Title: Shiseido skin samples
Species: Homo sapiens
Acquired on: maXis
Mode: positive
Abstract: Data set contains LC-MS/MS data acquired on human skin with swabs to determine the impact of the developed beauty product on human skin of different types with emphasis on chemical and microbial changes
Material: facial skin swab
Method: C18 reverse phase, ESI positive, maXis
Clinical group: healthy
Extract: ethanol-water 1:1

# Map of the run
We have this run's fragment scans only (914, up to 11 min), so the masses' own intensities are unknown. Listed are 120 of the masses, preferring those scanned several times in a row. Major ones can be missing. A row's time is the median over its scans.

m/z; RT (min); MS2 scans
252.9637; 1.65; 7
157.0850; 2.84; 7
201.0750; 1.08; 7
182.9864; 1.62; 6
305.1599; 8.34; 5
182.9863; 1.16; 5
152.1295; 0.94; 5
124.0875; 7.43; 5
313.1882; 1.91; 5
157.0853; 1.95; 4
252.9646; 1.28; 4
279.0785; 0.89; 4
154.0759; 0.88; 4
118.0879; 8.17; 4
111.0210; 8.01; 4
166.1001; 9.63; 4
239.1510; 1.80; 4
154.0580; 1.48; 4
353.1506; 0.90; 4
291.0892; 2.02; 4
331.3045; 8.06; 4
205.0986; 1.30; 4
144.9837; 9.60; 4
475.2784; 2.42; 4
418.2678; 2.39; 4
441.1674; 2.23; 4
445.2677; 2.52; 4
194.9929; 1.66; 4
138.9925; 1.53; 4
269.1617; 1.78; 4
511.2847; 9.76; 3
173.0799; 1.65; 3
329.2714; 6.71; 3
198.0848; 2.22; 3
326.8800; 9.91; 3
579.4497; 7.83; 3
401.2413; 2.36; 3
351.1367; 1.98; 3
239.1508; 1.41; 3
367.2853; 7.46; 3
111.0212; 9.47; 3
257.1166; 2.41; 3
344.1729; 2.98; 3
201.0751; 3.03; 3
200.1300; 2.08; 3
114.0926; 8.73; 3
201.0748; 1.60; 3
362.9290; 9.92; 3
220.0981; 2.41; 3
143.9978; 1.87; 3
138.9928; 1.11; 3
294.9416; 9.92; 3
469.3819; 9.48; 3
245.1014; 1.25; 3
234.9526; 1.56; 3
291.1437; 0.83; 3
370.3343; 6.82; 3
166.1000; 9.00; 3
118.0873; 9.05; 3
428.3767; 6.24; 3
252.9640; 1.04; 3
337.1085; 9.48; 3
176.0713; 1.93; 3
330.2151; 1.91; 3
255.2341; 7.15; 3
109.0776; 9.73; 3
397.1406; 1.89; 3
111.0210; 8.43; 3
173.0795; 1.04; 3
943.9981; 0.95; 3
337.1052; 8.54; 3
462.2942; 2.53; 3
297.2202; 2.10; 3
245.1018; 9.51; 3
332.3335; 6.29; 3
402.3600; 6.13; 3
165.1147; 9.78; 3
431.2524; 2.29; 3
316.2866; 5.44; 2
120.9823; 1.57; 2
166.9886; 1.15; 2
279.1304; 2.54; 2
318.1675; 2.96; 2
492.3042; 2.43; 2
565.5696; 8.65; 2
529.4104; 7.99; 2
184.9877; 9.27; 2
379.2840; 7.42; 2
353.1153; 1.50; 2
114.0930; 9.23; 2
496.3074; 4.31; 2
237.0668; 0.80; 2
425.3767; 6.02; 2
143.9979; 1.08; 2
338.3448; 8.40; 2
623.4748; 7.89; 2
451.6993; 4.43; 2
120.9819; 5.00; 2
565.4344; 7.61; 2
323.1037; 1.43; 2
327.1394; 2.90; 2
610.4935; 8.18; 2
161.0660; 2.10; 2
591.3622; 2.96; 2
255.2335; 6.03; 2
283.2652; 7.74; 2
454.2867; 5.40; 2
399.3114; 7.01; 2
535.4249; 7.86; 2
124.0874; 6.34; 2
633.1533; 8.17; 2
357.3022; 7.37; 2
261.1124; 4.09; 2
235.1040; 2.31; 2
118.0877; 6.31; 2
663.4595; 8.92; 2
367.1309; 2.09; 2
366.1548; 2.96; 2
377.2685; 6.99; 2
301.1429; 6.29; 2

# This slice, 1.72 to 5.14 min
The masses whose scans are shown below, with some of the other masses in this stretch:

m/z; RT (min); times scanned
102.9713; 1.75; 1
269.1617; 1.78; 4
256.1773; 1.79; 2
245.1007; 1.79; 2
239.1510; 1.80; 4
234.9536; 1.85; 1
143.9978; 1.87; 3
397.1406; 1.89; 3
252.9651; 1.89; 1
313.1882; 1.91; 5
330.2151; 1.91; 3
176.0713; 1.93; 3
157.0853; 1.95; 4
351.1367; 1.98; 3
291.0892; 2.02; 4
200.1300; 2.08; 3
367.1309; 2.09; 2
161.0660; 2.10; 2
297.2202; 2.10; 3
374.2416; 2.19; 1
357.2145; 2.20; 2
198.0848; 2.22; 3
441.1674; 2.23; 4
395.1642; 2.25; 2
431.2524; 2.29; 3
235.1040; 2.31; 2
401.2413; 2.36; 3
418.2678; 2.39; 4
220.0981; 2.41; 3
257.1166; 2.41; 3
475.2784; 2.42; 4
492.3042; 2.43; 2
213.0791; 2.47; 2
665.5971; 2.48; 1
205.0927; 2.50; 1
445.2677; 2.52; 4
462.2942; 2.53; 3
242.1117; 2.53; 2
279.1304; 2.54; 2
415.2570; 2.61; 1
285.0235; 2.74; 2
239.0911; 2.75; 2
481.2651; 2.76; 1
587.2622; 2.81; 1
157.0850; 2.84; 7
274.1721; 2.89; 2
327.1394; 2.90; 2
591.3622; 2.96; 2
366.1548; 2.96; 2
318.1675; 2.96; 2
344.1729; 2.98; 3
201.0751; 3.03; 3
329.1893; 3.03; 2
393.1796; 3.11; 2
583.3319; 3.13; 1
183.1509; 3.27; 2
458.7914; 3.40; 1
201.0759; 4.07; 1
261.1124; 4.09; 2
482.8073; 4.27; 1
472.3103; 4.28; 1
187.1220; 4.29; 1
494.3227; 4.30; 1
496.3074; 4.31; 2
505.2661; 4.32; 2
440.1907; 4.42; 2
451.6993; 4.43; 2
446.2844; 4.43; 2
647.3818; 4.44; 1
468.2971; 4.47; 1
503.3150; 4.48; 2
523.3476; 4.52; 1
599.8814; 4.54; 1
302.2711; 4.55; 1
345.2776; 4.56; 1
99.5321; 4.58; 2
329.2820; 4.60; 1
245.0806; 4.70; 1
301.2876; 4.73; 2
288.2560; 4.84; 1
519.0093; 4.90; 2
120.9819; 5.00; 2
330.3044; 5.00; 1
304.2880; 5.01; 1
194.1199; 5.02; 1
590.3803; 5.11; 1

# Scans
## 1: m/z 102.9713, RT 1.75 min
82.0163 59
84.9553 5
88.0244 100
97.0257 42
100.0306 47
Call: Reads as inorganic or metal-containing ion. This scan alone may not settle the call. Estimated probability 0.65.

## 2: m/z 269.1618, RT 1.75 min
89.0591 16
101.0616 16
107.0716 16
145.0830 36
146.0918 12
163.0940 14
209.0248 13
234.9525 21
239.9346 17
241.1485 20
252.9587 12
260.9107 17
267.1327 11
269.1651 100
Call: Low-mass fragments fit 101.0616 C5H9O2+, 89.0591 C4H9O2+. No formula scored well. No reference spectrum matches.

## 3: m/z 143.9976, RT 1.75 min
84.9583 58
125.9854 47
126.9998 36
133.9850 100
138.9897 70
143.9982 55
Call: Reads as inorganic or metal-containing ion. This scan alone may not settle the call. Estimated probability 0.76.

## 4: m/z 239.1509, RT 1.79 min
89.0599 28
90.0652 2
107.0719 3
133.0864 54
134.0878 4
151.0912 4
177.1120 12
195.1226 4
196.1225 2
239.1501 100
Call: Likely pentaethylene glycol, OCCOCCOCCOCCOCCO (C10H22O6, [M+H]+). Estimated probability 0.88. Class: Organooxygen compounds.
Peak assignments: 89.0599 C4H9O2+ (*CCOCCO); 107.0719 C4H11O3+ (*OCCOCCO); 133.0864 C6H13O3+ (*CCOCCOCCO); 177.1120 C8H17O4+ (*CCOCCOCCOCCO); 195.1226 C8H19O5+ (C2H4O lost); 239.1501 C10H23O6+ (precursor)
Candidates for C10H22O6 [M+H]+, with the chance of each: 0.88 pentaethylene glycol, OCCOCCOCCOCCOCCO; 0.12 not listed

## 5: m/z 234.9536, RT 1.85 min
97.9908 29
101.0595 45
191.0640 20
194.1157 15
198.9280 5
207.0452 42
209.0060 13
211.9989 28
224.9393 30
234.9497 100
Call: Reads as inorganic or metal-containing ion. This scan alone may not settle the call. Estimated probability 0.71.

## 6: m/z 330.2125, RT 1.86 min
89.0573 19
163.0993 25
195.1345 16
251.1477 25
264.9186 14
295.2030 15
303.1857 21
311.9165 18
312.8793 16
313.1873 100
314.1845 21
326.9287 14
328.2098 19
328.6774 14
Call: Ion formula probably C13H32NO8+. Another ion of the same compound would help confirm this. Some main peaks are unassigned, so the spectrum may be mixed.

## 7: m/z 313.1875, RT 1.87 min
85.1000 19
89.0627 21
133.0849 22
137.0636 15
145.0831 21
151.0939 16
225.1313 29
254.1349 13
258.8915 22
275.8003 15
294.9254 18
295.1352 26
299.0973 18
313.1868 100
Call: Ion formula C13H29O8+; adduct and structure open. This scan alone may not settle the call.

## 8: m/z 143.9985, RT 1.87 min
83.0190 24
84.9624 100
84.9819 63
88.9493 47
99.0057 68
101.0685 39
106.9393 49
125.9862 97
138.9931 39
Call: Ion formula probably C3H8Cl2NO+. This scan alone may not settle the call. Some main peaks are unassigned, so the spectrum may be mixed.

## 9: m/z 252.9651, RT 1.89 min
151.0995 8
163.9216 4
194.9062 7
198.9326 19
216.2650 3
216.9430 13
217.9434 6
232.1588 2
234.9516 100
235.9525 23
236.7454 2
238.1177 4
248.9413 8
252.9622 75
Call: Reads as inorganic or metal-containing ion. Estimated probability 0.80.

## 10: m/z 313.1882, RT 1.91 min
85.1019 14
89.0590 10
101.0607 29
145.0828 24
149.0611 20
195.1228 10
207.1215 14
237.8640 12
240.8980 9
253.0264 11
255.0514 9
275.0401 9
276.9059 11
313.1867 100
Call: Ion formula C13H29O8+; adduct and structure open. This scan alone may not settle the call.

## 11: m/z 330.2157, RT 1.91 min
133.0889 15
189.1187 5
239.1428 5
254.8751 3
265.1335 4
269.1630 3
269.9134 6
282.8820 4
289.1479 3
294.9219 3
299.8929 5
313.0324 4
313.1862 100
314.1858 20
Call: Formula candidates: C17H29N3NaO2+ 0.18. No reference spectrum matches.

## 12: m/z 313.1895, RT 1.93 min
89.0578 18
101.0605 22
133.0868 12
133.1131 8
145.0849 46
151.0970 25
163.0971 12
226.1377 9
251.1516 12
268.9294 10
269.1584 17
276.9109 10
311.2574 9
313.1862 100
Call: C13H29O8+; most likely C13H28O8 as [M+H]+. No structure assigned. Estimated probability 0.88. Class: Glycerolipids. This scan alone may not settle the call.
Peak assignments: 101.0605 C5H9O2+; 133.0868 C6H13O3+; 145.0849 C7H13O3+; 151.0970 C6H15O4+; 163.0971 C7H15O4+; 251.1516 C11H23O6+ (C2H6O2 lost); 269.1584 C11H25O7+ (C2H4O lost); 313.1862 C13H29O8+ (precursor)
Candidates for C13H28O8 [M+H]+, with the chance of each: 0.08 OCCOCCOCCOCC(O)COCCOCCO (in silico); 0.05 pentaerythritol ethoxylate (3/4 EO/OH), OCCOCC(COCCO)(COCCO)COCCO; 0.87 not listed

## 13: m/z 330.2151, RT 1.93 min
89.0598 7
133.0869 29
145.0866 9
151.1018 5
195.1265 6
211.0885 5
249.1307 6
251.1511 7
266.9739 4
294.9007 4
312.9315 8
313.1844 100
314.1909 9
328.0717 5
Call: Appears at about the same time as scan 12, and together they fit one molecule, C13H28O8, as [M+H]+ there and [M+NH4]+ here. That would make the ion C13H32NO8+.
Peak assignments: 89.0598 C4H9O2+; 133.0869 C6H13O3+; 145.0866 C7H13O3+; 249.1307 C11H21O6+; 251.1511 C11H23O6+; 313.1844 C13H29O8+ (NH3 lost)

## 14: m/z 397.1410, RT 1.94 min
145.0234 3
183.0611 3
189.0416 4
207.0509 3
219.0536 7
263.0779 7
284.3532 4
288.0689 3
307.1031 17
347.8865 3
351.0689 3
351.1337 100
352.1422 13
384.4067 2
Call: Neutral losses: CH2O2 to 351.1337. Formula candidates: C18H25N2O6S+ 0.10. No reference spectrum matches.

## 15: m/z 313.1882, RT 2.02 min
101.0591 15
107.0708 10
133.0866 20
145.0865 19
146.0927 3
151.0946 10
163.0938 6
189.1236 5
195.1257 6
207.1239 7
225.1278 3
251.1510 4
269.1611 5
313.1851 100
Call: C13H29O8+; most likely C13H28O8 as [M+H]+. No structure assigned. Estimated probability 0.92. Class: Glycerolipids. This scan alone may not settle the call.
Peak assignments: 101.0591 C5H9O2+; 107.0708 C4H11O3+; 133.0866 C6H13O3+; 145.0865 C7H13O3+; 207.1239 C9H19O5+; 251.1510 C11H23O6+ (C2H6O2 lost); 269.1611 C11H25O7+ (C2H4O lost); 313.1851 C13H29O8+ (precursor)
Candidates for C13H28O8 [M+H]+, with the chance of each: 0.09 OCCOCCOCCOCC(O)COCCOCCO (in silico); 0.05 pentaerythritol ethoxylate (3/4 EO/OH), OCCOCC(COCCO)(COCCO)COCCO; 0.03 OCCOCCOCCOCCOCC(O)COCCO (in silico); 0.83 not listed

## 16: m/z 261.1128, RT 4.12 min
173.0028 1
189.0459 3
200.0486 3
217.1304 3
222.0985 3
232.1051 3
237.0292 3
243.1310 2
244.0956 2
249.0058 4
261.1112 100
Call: Ion formula probably C13H18NaO4+. This scan alone may not settle the call.

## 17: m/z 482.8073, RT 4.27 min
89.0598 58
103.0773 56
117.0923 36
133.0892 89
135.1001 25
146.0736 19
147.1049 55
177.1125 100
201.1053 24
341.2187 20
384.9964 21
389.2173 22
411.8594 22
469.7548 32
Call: Low-mass fragments fit 135.1001 C6H15O3+, 103.0773 C5H11O2+, 89.0598 C4H9O2+. No formula scored well. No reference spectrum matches.

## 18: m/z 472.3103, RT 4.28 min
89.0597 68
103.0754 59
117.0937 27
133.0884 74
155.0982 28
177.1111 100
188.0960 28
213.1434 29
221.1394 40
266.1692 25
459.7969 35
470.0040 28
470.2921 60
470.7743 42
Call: Low-mass fragments fit 89.0597 C4H9O2+. No formula scored well. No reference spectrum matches.

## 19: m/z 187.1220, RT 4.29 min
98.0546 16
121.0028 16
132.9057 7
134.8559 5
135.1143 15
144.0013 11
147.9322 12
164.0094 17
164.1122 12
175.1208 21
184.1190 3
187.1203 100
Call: Ion formula C10H16N2Na+; adduct and structure open. Another ion of the same compound would help confirm this.

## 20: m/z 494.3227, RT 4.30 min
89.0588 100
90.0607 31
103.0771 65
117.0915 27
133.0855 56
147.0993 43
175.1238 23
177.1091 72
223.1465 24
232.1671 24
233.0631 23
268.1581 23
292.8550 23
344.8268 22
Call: Low-mass fragments fit 103.0771 C5H11O2+, 89.0588 C4H9O2+. No formula scored well. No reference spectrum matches.

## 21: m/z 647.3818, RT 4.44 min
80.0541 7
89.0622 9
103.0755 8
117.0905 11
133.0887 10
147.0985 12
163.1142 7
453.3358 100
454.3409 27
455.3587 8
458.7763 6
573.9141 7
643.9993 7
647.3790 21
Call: [M+H]+ of C36H54O10; probably CC1(C(=O)O)CCC2(C)CCC3(C)C(=CC(=O)C4C5(C)CCC(OC6OC(C(=O)O)C(O)C(O)C6O)C(C)(C)C5CCC43C)C2C1 or a near isomer. This scan alone may not settle the call. Estimated probability 0.71.
Peak assignments: 103.0755 C5H11O2+; 117.0905 C6H13O2+; 453.3358 C30H45O3+; 647.3790 C36H55O10+ (precursor)

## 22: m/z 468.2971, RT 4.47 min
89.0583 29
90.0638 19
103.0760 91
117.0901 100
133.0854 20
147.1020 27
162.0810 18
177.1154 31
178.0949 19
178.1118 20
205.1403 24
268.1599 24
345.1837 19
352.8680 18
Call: Low-mass fragments fit 89.0583 C4H9O2+. No formula scored well. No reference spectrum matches.

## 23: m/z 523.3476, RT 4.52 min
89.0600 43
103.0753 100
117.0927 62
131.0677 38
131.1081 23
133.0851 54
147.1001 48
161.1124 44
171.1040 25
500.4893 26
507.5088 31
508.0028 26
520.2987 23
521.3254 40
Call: Ion formula probably C26H51O10+. Some main peaks are unassigned, so the spectrum may be mixed.

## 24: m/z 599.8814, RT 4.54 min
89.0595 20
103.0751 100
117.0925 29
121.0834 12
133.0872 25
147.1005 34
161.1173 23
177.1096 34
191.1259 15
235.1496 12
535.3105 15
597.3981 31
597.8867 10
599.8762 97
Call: Low-mass fragments fit 89.0595 C4H9O2+. No formula scored well. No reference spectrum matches.

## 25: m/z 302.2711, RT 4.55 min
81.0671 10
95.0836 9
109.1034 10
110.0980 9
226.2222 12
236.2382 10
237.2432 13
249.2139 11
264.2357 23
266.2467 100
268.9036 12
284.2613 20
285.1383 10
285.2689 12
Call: C17H36NO3+; most likely C17H35NO3 as [M+H]+. No structure assigned. This scan alone may not settle the call. Estimated probability 0.73.
Peak assignments: 110.0980 C7H12N+; 236.2382 C16H30N+; 266.2467 C17H32NO+ (2 H2O lost); 284.2613 C17H34NO2+ (H2O lost)

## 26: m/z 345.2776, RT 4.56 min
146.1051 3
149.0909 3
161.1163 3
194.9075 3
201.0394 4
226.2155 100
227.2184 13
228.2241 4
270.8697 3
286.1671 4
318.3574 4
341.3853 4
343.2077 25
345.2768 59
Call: C18H37N2O4+; most likely C18H36N2O4 as [M+H]+. No structure assigned. This scan alone may not settle the call. Estimated probability 0.75.
Peak assignments: 226.2155 C14H28NO+; 345.2768 C18H37N2O4+ (precursor)
Candidates for C18H36N2O4 [M+H]+, with the chance of each: 0.35 CCCCCCCCCCCC(=O)NCCN(CCO)CC(=O)O; 0.03 CCCCCCCCCCCC(=O)N(CCO)CCNCC(=O)O; 0.62 not listed

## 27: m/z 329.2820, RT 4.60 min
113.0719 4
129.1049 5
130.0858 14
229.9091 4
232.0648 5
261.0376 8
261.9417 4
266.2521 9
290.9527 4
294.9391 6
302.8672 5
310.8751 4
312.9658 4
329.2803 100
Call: Ion formula probably C18H37N2O3+. This scan alone may not settle the call.

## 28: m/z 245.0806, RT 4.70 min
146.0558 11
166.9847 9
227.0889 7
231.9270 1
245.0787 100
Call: Ion formula probably C12H14NaO4+. Another ion of the same compound would help confirm this.

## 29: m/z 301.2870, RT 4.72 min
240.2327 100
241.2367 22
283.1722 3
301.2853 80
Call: [M+H]+ of C17H36N2O2; probably lauramidopropyl dimethylamine oxide, CCCCCCCCCCCC(=O)NCCC[N+](C)(C)[O-] or a near isomer. Estimated probability 0.76.
Peak assignments: 240.2327 C15H30NO+ (C2H7NO lost); 301.2853 C17H37N2O2+ (precursor)

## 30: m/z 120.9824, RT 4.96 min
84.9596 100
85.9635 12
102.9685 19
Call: Reads as inorganic or metal-containing ion. This scan alone may not settle the call. Estimated probability 0.73.

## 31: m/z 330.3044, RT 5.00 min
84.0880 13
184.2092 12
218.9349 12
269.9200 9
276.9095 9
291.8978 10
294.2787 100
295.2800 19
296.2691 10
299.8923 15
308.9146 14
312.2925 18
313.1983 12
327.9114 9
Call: Ion formula probably C19H40NO3+. This scan alone may not settle the call. Estimated probability 0.89.
Peak assignments: 294.2787 C19H36NO+ (2 H2O lost); 312.2925 C19H38NO2+ (H2O lost)

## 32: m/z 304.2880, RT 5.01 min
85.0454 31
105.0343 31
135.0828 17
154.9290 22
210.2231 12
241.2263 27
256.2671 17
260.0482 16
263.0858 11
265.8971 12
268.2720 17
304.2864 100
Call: Ion formula probably C17H38NO3+. This scan alone may not settle the call.

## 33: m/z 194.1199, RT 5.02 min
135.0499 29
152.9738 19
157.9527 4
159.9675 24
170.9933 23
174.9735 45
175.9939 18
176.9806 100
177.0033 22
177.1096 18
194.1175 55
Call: Reads as inorganic or metal-containing ion. This scan alone may not settle the call. Estimated probability 0.76.

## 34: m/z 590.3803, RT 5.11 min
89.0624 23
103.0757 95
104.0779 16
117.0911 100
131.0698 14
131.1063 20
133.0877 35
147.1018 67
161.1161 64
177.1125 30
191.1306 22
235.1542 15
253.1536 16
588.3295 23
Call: Ion formula probably C26H56NO13+. The call may need more than this one scan. Estimated probability 0.54.
Peak assignments: 103.0757 C5H11O2+; 117.0911 C6H13O2+; 131.0698 C6H11O3+; 131.1063 C7H15O2+; 133.0877 C6H13O3+; 147.1018 C7H15O3+; 161.1161 C8H17O3+; 177.1125 C8H17O4+; 235.1542 C11H23O5+

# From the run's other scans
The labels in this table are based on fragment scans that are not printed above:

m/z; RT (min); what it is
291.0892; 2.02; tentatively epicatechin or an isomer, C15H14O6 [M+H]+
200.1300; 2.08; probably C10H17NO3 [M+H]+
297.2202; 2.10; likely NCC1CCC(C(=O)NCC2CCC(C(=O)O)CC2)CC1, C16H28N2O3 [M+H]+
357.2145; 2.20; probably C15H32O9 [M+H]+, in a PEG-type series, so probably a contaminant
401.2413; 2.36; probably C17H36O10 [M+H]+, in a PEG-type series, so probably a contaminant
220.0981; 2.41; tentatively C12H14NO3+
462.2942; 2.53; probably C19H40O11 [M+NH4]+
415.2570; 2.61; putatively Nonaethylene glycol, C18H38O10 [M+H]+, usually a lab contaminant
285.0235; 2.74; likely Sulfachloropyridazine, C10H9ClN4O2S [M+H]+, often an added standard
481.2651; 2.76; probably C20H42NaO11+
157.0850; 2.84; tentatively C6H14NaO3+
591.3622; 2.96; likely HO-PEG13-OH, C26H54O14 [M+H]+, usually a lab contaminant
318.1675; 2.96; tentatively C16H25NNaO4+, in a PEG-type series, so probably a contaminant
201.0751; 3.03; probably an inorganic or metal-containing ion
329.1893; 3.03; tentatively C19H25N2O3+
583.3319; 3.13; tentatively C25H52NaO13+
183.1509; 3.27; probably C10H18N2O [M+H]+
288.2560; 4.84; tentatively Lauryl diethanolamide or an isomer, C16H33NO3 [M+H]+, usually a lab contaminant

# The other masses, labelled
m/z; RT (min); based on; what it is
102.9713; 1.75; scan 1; probably an inorganic or metal-containing ion
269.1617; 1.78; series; probably a PEG-type polymer or detergent, in a series 44.026 Da apart in neutral mass
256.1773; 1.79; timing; probably [M+NH4]+ of the molecule that gives 239.1510 (likely pentaethylene glycol), usually a lab contaminant
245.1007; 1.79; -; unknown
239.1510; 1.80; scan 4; likely pentaethylene glycol, C10H22O6 [M+H]+, usually a lab contaminant
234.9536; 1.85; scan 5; probably an inorganic or metal-containing ion
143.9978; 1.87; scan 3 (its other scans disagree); probably an inorganic or metal-containing ion
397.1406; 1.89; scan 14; unknown
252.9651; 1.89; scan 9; probably an inorganic or metal-containing ion
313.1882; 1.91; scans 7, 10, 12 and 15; probably C13H28O8 [M+H]+, in a PEG-type series, so probably a contaminant
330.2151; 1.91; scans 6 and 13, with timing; probably [M+NH4]+ of the molecule that gives 313.1882 (C13H28O8), in a PEG-type series, so probably a contaminant
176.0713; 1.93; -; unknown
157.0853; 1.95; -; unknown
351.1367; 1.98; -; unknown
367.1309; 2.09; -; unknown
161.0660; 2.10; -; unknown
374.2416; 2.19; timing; probably [M+NH4]+ of the molecule that gives 357.2145 (C15H32O9), in a PEG-type series, so probably a contaminant
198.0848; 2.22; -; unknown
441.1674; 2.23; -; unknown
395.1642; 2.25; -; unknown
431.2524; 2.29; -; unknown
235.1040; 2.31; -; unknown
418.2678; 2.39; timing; probably [M+NH4]+ of the molecule that gives 401.2413 (C17H36O10), in a PEG-type series, so probably a contaminant
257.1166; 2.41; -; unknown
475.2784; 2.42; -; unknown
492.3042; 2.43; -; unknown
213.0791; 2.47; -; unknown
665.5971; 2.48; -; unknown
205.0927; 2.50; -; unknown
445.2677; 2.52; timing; probably [M+H]+ of the molecule that gives 462.2942 (C19H40O11)
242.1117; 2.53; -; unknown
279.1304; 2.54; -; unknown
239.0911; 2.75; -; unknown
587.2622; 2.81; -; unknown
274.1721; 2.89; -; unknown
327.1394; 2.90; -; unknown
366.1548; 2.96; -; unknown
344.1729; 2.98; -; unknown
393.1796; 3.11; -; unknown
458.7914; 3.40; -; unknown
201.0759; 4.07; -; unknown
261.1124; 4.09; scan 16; tentatively C13H18NaO4+
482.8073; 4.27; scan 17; unknown
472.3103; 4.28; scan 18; unknown
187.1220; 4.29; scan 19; probably C10H16N2Na+
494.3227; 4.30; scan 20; unknown
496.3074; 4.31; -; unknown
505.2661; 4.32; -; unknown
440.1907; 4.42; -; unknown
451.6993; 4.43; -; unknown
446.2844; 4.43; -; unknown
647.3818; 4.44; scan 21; likely CC1(C(=O)O)CCC2(C)CCC3(C)C(=CC(=O)C4C5(C)CCC(OC6OC(C(=O)O)C(O)C(O)C6O)C(C)(C)C5CCC43C)C2C1 or an isomer, C36H54O10 [M+H]+
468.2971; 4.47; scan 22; unknown
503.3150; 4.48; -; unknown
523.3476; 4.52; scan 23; tentatively C26H51O10+ (the spectrum may be mixed)
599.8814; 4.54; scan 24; unknown
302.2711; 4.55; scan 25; probably C17H35NO3 [M+H]+
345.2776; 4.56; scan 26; probably C18H36N2O4 [M+H]+
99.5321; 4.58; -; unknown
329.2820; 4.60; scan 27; tentatively C18H37N2O3+
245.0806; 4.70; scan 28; tentatively C12H14NaO4+
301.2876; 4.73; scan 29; likely lauramidopropyl dimethylamine oxide or an isomer, C17H36N2O2 [M+H]+, usually a lab contaminant
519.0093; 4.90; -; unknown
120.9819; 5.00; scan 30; probably an inorganic or metal-containing ion
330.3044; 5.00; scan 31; tentatively C19H40NO3+
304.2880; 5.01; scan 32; tentatively C17H38NO3+
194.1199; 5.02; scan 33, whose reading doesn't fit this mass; unknown
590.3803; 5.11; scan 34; tentatively C26H56NO13+

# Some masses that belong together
- At 1.80 min, 2 masses probably come from one molecule, likely pentaethylene glycol (C10H22O6), usually a lab contaminant: 239.1510 [M+H]+ and 256.1773 [M+NH4]+.
- At 1.91 min, 2 masses probably come from one molecule, C13H28O8, in a PEG-type series, so probably a contaminant: 313.1882 [M+H]+ and 330.2151 [M+NH4]+.
- At 2.20 min, 2 masses probably come from one molecule, C15H32O9, in a PEG-type series, so probably a contaminant: 357.2145 [M+H]+ and 374.2416 [M+NH4]+.
- At 2.36 min, 2 masses probably come from one molecule, C17H36O10, in a PEG-type series, so probably a contaminant: 401.2413 [M+H]+ and 418.2678 [M+NH4]+.
- At 2.53 min, 2 masses probably come from one molecule, C19H40O11: 462.2942 [M+NH4]+ and 445.2677 [M+H]+.